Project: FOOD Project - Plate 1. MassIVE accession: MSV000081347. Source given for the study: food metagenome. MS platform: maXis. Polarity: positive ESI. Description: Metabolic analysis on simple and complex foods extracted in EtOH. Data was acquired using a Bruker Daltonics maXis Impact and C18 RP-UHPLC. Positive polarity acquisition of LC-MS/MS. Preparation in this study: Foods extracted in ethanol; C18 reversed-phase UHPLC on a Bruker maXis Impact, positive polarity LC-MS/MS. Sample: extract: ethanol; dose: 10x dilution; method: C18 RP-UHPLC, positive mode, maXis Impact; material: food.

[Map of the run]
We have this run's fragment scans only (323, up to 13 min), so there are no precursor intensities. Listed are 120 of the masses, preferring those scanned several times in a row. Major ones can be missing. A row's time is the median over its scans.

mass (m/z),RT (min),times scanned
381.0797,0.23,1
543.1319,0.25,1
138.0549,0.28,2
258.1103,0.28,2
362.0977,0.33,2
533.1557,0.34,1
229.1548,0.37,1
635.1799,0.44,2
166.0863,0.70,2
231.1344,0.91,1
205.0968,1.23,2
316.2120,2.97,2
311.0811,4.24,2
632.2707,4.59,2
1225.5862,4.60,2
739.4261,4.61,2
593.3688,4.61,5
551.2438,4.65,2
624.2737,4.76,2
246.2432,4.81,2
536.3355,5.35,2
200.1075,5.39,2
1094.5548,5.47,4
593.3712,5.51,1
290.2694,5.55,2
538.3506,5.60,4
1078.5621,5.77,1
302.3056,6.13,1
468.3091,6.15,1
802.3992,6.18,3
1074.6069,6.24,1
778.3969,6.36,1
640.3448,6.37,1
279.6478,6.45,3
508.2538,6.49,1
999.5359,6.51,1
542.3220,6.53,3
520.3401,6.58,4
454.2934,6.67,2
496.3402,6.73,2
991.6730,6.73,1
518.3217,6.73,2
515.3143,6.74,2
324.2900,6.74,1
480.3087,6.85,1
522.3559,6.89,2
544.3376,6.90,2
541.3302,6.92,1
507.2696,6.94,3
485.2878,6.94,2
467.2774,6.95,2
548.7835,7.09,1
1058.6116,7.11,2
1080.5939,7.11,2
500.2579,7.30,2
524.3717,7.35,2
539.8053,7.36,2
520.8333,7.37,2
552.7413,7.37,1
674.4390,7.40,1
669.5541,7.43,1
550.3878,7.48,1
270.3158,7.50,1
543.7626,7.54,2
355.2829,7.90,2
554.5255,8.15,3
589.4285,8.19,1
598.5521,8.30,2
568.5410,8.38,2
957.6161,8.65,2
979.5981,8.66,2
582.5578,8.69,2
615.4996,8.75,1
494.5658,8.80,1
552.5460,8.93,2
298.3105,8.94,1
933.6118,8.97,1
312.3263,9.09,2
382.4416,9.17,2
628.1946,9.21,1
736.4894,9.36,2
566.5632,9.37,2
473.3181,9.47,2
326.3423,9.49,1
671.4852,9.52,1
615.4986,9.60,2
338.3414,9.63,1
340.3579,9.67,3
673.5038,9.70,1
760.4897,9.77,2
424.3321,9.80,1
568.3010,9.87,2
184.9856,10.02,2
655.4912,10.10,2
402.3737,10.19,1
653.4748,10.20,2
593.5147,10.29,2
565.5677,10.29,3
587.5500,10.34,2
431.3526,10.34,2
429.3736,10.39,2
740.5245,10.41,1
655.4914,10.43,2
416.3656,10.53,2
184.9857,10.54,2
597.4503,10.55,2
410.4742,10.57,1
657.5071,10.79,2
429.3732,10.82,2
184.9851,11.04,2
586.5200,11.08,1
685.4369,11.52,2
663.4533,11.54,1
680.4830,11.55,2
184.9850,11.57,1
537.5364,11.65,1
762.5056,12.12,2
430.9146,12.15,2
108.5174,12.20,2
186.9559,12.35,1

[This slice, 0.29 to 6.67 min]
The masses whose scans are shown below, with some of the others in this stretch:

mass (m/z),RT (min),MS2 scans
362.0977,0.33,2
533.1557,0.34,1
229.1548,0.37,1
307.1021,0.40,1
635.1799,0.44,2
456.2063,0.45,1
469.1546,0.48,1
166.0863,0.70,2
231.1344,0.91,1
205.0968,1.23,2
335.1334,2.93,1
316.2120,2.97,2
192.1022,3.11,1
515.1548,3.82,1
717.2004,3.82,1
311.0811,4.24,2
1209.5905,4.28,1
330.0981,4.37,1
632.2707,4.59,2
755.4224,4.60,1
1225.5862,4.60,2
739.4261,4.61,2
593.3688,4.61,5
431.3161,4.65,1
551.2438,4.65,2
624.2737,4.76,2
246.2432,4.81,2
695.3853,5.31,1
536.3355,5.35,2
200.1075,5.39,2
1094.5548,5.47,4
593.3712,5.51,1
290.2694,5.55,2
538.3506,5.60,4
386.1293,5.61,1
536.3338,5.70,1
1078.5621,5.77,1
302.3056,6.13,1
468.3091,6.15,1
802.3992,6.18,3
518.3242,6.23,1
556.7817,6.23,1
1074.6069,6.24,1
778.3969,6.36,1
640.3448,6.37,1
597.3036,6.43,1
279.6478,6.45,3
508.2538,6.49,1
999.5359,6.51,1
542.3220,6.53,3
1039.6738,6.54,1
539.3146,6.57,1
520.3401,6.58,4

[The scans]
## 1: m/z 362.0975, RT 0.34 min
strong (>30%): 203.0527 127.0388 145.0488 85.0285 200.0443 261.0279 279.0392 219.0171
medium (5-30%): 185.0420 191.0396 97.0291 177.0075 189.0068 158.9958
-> Losses from the precursor: C6H10O5 to 200.0443. Small ions: 127.0388 C6H7O3+, 85.0285 C4H5O2+.

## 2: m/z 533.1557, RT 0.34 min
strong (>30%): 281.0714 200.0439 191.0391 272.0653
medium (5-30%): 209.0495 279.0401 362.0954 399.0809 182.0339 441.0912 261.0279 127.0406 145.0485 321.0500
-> Losses from the precursor: C12H20O10 to 209.0495.

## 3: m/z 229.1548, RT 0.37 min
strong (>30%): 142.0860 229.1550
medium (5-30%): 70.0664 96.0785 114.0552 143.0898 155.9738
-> [M]+ of C11H21N2O3; best candidate, uncertain: Tmap, CC(C(=O)N1CCCC1C(=O)[O-])[N+](C)(C)C. Estimated probability 0.67.
Ranked candidates: Tmap, CC(C(=O)N1CCCC1C(=O)[O-])[N+](C)(C)C as [M]+ (67%) | C[N+](C)(C)CCC(=O)N1CCCC1C(=O)O as [M]+ (in silico) (3%) | none of these (30%)
Peaks: 229.1550 = C11H21N2O3+ (precursor) | 142.0860 = C7H12NO2+ | 114.0552 = C5H8NO2+

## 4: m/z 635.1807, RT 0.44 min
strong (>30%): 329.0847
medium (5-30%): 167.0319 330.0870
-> Best ion formula, uncertain: C24H36NaO18+. Estimated probability 0.66.
Peaks: 329.0847 = C12H18NaO9+ | 167.0319 = C6H8NaO4+

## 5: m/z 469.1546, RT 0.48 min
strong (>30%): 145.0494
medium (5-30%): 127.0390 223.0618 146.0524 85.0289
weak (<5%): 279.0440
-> Losses from the precursor: C12H20O10 to 145.0494. Small ions: 145.0494 C6H9O4+, 127.0390 C6H7O3+.

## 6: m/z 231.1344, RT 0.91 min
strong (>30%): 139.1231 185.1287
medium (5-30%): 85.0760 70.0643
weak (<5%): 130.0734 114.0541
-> [M+H]+ of C10H18N2O4; best candidate, uncertain: CC(C)C(NN1CCCC1C(=O)O)C(=O)O. Estimated probability 0.70. Likely class: Carboxylic acids and derivatives.
Ranked candidates for C10H18N2O4 [M+H]+: CC(C)C(NN1CCCC1C(=O)O)C(=O)O (70%) | 2-(1-carboxybutyldiazenyl)pentanoic acid, CCCC(N=NC(CCC)C(=O)O)C(=O)O (6%) | none of these (24%)
Peaks: 185.1287 = C9H17N2O2+ | 139.1231 = C8H15N2+ | 114.0541 = C5H8NO2+ | 85.0760 = C4H9N2+ | 70.0643 = C4H8N+

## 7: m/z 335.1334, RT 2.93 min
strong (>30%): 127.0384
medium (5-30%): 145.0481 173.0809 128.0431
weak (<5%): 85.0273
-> Losses from the precursor: C6H10O5 to 173.0809. Small ions: 173.0809 C8H13O4+, 127.0384 C6H7O3+.

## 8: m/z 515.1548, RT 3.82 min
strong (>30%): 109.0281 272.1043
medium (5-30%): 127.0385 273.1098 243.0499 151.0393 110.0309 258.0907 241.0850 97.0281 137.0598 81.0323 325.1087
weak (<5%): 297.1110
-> Small ions: 137.0598 C8H9O2+, 127.0385 C6H7O3+, 109.0281 C6H5O2+, 97.0281 C5H5O2+.

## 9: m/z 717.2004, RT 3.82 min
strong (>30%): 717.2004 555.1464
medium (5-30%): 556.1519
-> [M+Na]+ of C32H38O17; a weak lead is helonioside A, COc1cc(C=CC(=O)OCC2OC(CO)(OC3OC(CO)C(O)C(O)C3O)C(OC(=O)C=Cc3ccc(O)c(OC)c3)C2O)ccc1O or something close to it. Estimated probability 0.62.
Peaks: 717.2004 = C32H38NaO17+ (precursor) | 555.1464 = C26H28NaO12+

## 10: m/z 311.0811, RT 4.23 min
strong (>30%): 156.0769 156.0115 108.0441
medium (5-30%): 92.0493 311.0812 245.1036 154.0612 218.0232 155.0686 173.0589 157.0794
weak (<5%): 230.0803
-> [M+H]+ of C12H14N4O4S, probably Sulfadimethoxine, COc1cc(NS(=O)(=O)c2ccc(N)cc2)nc(OC)n1. Estimated probability 0.79.
Ranked candidates for C12H14N4O4S [M+H]+: Sulfadimethoxine, COc1cc(NS(=O)(=O)c2ccc(N)cc2)nc(OC)n1 (79%) | sulphamoprine, COc1cc(OC)nc(NS(=O)(=O)c2ccc(N)cc2)n1 (9%) | Sulfadoxine, COc1ncnc(NS(=O)(=O)c2ccc(N)cc2)c1OC (5%) | none of these (7%)
Peaks: 311.0812 = C12H15N4O4S+ (precursor) | 245.1036 = C12H13N4O2+ | 218.0232 = C6H8N3O4S+ | 156.0769 = C6H10N3O2+ | 156.0115 = C6H6NO2S+ | 154.0612 = C6H8N3O2+ | 108.0441 = C6H6NO+ | 92.0493 = C6H6N+

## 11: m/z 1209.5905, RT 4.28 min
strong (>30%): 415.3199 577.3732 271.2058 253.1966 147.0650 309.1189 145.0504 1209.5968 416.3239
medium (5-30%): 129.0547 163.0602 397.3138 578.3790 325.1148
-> Composition C57H93O27+; not identified further.

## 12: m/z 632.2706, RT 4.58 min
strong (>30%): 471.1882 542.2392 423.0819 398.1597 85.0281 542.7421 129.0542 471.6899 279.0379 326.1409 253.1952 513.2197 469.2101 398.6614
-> Small ions: 129.0542 C6H9O3+, 85.0281 C4H5O2+.

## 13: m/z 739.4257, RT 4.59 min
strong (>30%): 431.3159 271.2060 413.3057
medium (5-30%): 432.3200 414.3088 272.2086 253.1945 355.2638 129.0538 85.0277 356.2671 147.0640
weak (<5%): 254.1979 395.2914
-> [M+H]+ of C39H62O13; a weak lead is CC1OC(OC2C(OC3CCC4(C)C(=CCC5C4CCC4(C)C5CC5OC6(CCC(CO)CO6)C(C)C54)C3)OC(CO)C(O)C2O)C(O)C(O)C1O or something close to it. Estimated probability 0.52.
Peaks: 431.3159 = C27H43O4+ | 413.3057 = C27H41O3+ | 355.2638 = C24H35O2+ | 271.2060 = C19H27O+ | 253.1945 = C19H25+ | 129.0538 = C6H9O3+ | 85.0277 = C4H5O2+

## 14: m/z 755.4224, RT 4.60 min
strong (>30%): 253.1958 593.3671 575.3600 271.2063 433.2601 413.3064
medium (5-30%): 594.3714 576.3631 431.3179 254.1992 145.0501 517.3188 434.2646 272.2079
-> Composition C39H63O14+; not identified further.

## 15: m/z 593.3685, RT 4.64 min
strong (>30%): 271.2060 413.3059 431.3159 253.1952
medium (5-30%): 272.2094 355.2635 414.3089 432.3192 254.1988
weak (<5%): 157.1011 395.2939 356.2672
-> [M+H]+ of C33H52O9; a weak lead is CC1C2C(CC3C4CC=C5CC(O)CCC5(C)C4CCC32C)OC12CCC(C)(COC1OC(CO)C(O)C(O)C1O)O2 or something close to it. Estimated probability 0.50.
Peaks: 431.3159 = C27H43O4+ | 413.3059 = C27H41O3+ | 395.2939 = C27H39O2+ | 355.2635 = C24H35O2+ | 271.2060 = C19H27O+ | 253.1952 = C19H25+ | 157.1011 = C12H13+

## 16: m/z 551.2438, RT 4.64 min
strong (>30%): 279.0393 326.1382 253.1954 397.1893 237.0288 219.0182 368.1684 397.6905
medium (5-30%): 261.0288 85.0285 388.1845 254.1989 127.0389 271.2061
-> Small ions: 127.0389 C6H7O3+, 85.0285 C4H5O2+.

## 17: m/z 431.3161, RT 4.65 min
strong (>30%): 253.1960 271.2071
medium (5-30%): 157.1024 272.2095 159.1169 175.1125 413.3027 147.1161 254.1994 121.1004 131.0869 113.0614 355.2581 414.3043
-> Best ion formula, uncertain: C27H43O4+. May be an in-source fragment.

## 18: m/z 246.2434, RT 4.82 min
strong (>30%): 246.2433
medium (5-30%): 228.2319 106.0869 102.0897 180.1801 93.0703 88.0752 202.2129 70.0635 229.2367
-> Composition C14H32NO2+; not identified further. This scan alone may not settle the call. Estimated probability 0.95.
Peaks: 246.2433 = C14H32NO2+ (precursor) | 228.2319 = C14H30NO+ | 106.0869 = C4H12NO2+ | 93.0703 = C7H9+ | 88.0752 = C4H10NO+

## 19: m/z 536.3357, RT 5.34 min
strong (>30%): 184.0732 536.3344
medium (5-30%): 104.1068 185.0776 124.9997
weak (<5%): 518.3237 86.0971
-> A weak lead: LPC 18:2;O, C26H50NO8P, [M+H]+. Estimated probability 0.94.
Peaks: 536.3344 = C26H51NO8P+ (precursor) | 518.3237 = C26H49NO7P+ | 184.0732 = C5H15NO4P+ | 124.9997 = C2H6O4P+ | 104.1068 = C5H14NO+ | 86.0971 = C5H12N+

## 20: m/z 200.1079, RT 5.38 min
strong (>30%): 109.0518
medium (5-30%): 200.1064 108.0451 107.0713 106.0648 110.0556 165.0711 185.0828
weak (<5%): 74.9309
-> C13H14NO+; most likely C13H13NO as [M+H]+. No structure assigned. Estimated probability 0.88. Likely class: Benzene and substituted derivatives. This scan alone may not settle the call.
Peaks: 200.1064 = C13H14NO+ (precursor) | 109.0518 = C6H7NO+• | 108.0451 = C6H6NO+ | 106.0648 = C7H8N+

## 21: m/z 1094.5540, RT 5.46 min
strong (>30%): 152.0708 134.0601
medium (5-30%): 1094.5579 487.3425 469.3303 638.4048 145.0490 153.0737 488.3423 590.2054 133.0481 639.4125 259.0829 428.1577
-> [M+H]+ of C55H83NO21; a weak lead is avenacin A-1, CNc1ccccc1C(=O)OC1CC2(C)C(O)CC3(C)C4(C)CCC5C(C)(CO)C(OC6OCC(OC7OC(CO)C(O)C(O)C7O)C(O)C6OC6OC(CO)C(O)C(O)C6O)CCC5(C)C4CC4OC43C2CC1(C)C=O or something close to it. Estimated probability 0.56.
Peaks: 1094.5579 = C55H84NO21+ (precursor) | 638.4048 = C38H56NO7+ | 487.3425 = C30H47O5+ | 469.3303 = C30H45O4+ | 152.0708 = C8H10NO2+ | 145.0490 = C6H9O4+ | 134.0601 = C8H8NO+

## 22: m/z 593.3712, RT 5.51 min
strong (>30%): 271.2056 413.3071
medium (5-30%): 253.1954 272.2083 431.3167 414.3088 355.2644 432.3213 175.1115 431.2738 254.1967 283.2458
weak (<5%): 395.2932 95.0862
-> [M+H]+ of C33H52O9; a weak lead is CC1C2C(CC3C4CC=C5CC(O)CCC5(C)C4CCC32C)OC12CCC(C)(COC1OC(CO)C(O)C(O)C1O)O2 or something close to it.

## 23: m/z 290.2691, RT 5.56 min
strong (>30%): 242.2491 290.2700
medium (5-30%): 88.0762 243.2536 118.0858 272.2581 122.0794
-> Best ion formula, uncertain: C16H36NO3+. This ion alone may not settle the call.

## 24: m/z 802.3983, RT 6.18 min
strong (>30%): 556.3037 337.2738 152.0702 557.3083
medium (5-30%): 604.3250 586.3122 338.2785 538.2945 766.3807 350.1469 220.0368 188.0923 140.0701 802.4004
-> Small ions: 152.0702 C8H10NO2+, 140.0701 C7H10NO2+.

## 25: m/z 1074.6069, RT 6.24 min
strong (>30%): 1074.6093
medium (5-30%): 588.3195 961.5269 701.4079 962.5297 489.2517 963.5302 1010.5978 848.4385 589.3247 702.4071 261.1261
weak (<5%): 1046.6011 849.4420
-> C56H84N9O10S+; most likely C56H83N9O10S as [M+H]+. No structure assigned. Estimated probability 0.97.
Ranked candidates for C56H83N9O10S [M+H]+: CCC(C)C1N=C(O)C(CC(C)C)N=C(O)C(CC[S+](C)[O-])N=C(O)C(C(C)CC)N=C(O)C(C(C)C)N=C(O)C(Cc2ccccc2)N=C(O)C(Cc2ccccc2)N=C(O)C2CCCN2C(=O)C2CCCN2C1=O (49%) | Cyclolinopeptide C, CCC(C)C1NC(=O)C(CC[S+](C)[O-])NC(=O)C(C(C)CC)NC(=O)C(C(C)C)NC(=O)C(Cc2ccccc2)NC(=O)C(Cc2ccccc2)NC(=O)C2CCCN2C(=O)C2CCCN2C(=O)C(C(C)CC)NC1=O (18%) | none of these (33%)
Peaks: 1074.6093 = C56H84N9O10S+ (precursor) | 963.5302 = C53H71N8O9+ | 961.5269 = C55H73N6O7S+ | 849.4420 = C49H61N4O9+

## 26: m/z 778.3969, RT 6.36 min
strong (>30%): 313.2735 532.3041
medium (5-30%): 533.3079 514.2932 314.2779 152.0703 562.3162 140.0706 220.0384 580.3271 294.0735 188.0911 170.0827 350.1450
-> Small ions: 152.0703 C8H10NO2+, 140.0706 C7H10NO2+.

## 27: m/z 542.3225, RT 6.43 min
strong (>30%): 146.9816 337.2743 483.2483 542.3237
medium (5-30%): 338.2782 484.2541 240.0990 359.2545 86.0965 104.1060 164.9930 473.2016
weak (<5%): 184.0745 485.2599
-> C26H50NNaO7P+; most likely C26H50NO7P as [M+Na]+. No structure assigned. Estimated probability 0.99.
Peaks: 542.3237 = C26H50NNaO7P+ (precursor) | 483.2483 = C23H41NaO7P+ | 359.2545 = C21H36NaO3+ | 337.2743 = C21H37O3+ | 164.9930 = C2H7NaO5P+ | 146.9816 = C2H5NaO4P+ | 104.1060 = C5H14NO+ | 86.0965 = C5H12N+

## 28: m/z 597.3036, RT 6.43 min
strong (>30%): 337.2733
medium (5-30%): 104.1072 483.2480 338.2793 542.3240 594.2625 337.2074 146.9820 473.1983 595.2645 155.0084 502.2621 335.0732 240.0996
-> C27H50O12P+; most likely C27H49O12P as [M+H]+. No structure assigned.

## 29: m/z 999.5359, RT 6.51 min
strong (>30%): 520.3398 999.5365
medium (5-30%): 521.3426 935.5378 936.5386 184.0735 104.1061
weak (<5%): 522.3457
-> Best ion formula, uncertain: C51H76N8NaO9S+. Some main peaks are unassigned, so the spectrum may be mixed.

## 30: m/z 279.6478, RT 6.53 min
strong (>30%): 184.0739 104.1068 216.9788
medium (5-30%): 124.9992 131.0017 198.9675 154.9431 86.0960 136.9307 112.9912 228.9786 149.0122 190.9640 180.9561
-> Not annotated.

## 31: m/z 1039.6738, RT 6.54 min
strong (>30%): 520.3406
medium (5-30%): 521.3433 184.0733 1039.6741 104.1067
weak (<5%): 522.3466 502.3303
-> Elutes with scan 27, and the two masses fit one molecule, C26H50NO7P, as [M+Na]+ there and [2M+H]+ here. So this ion is probably C52H101N2O14P2+.

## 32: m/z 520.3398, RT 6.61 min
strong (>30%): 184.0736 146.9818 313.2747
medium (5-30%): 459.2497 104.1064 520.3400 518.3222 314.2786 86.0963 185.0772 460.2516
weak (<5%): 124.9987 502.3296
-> Appears at about the same time as scan 27, and together they fit one molecule, C26H50NO7P, as [M+Na]+ there and [M+H]+ here. A weak lead: LPC 18:2, C26H50NO7P, [M+H]+. Estimated probability 0.54.
Peaks: 520.3400 = C26H51NO7P+ (precursor) | 502.3296 = C26H49NO6P+ | 184.0736 = C5H15NO4P+ | 124.9987 = C2H6O4P+ | 104.1064 = C5H14NO+ | 86.0963 = C5H12N+

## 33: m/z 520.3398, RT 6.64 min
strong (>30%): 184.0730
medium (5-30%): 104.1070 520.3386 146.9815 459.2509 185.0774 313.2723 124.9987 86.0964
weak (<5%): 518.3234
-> This mass peaks at the same time as that of scan 27, and together they fit one molecule, C26H50NO7P, as [M+Na]+ there and [M+H]+ here. A weak lead: LPC 18:2, C26H50NO7P, [M+H]+. Estimated probability 0.54.
Peaks: 520.3386 = C26H51NO7P+ (precursor) | 184.0730 = C5H15NO4P+ | 124.9987 = C2H6O4P+ | 104.1070 = C5H14NO+ | 86.0964 = C5H12N+

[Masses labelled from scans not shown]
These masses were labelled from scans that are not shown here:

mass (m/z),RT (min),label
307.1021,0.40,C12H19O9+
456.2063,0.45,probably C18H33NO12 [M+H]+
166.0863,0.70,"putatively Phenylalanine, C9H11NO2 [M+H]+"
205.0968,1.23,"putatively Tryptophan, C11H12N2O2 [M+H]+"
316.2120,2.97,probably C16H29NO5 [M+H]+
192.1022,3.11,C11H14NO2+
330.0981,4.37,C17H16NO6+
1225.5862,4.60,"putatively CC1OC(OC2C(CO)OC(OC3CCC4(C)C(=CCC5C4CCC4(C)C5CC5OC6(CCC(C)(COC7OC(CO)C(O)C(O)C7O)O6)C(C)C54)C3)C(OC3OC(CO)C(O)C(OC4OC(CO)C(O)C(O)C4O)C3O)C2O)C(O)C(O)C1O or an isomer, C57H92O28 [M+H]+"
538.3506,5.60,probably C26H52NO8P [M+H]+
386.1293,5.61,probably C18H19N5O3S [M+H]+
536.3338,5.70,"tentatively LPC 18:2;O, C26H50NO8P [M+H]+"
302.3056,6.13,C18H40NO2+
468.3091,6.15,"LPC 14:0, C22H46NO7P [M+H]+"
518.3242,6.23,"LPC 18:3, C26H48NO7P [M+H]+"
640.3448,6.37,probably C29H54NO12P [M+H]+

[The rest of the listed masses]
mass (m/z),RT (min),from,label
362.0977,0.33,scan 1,not assigned
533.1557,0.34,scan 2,not assigned
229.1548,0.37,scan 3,"tentatively Tmap, C11H21N2O3 [M]+"
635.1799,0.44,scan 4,tentatively C24H36NaO18+
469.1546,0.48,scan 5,not assigned
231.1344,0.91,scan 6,"tentatively CC(C)C(NN1CCCC1C(=O)O)C(=O)O, C10H18N2O4 [M+H]+"
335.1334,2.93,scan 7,not assigned
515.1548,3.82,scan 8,not assigned
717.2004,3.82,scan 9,"tentatively helonioside A or an isomer, C32H38O17 [M+Na]+"
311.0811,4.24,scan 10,"likely Sulfadimethoxine, C12H14N4O4S [M+H]+, often an added standard"
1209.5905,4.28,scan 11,probably C57H93O27+
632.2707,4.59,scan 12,not assigned
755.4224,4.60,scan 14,probably C39H63O14+
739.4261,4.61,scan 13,"tentatively CC1OC(OC2C(OC3CCC4(C)C(=CCC5C4CCC4(C)C5CC5OC6(CCC(CO)CO6)C(C)C54)C3)OC(CO)C(O)C2O)C(O)C(O)C1O or an isomer, C39H62O13 [M+H]+"
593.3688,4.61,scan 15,"tentatively CC1C2C(CC3C4CC=C5CC(O)CCC5(C)C4CCC32C)OC12CCC(C)(COC1OC(CO)C(O)C(O)C1O)O2 or an isomer, C33H52O9 [M+H]+"
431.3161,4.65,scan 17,tentatively C27H43O4+
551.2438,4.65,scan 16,not assigned
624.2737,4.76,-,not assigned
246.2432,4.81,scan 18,probably C14H32NO2+
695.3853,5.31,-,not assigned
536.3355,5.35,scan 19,"tentatively LPC 18:2;O, C26H50NO8P [M+H]+"
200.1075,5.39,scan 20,probably C13H13NO [M+H]+
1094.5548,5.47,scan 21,"tentatively avenacin A-1 or an isomer, C55H83NO21 [M+H]+"
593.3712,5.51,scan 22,"tentatively CC1C2C(CC3C4CC=C5CC(O)CCC5(C)C4CCC32C)OC12CCC(C)(COC1OC(CO)C(O)C(O)C1O)O2 or an isomer, C33H52O9 [M+H]+"
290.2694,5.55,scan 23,tentatively C16H36NO3+
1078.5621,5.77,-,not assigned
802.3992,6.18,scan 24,not assigned
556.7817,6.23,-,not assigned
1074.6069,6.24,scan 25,probably C56H83N9O10S [M+H]+
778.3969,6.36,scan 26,not assigned
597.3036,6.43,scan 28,probably C27H49O12P [M+H]+
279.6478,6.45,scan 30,not assigned
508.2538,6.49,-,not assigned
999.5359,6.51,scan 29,tentatively C51H76N8NaO9S+ (the spectrum may be mixed)
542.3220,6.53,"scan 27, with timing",probably [M+Na]+ of the molecule that gives 520.3401 (tentatively LPC 18:2)
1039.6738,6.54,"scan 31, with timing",probably [2M+H]+ of the molecule that gives 520.3401 (tentatively LPC 18:2)
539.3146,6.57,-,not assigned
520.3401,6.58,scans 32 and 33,"tentatively LPC 18:2, C26H50NO7P [M+H]+"

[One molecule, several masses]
- At 6.58 min, 3 masses probably come from one molecule, tentatively LPC 18:2 (C26H50NO7P): 520.3401 [M+H]+, 542.3220 [M+Na]+ and 1039.6738 [2M+H]+.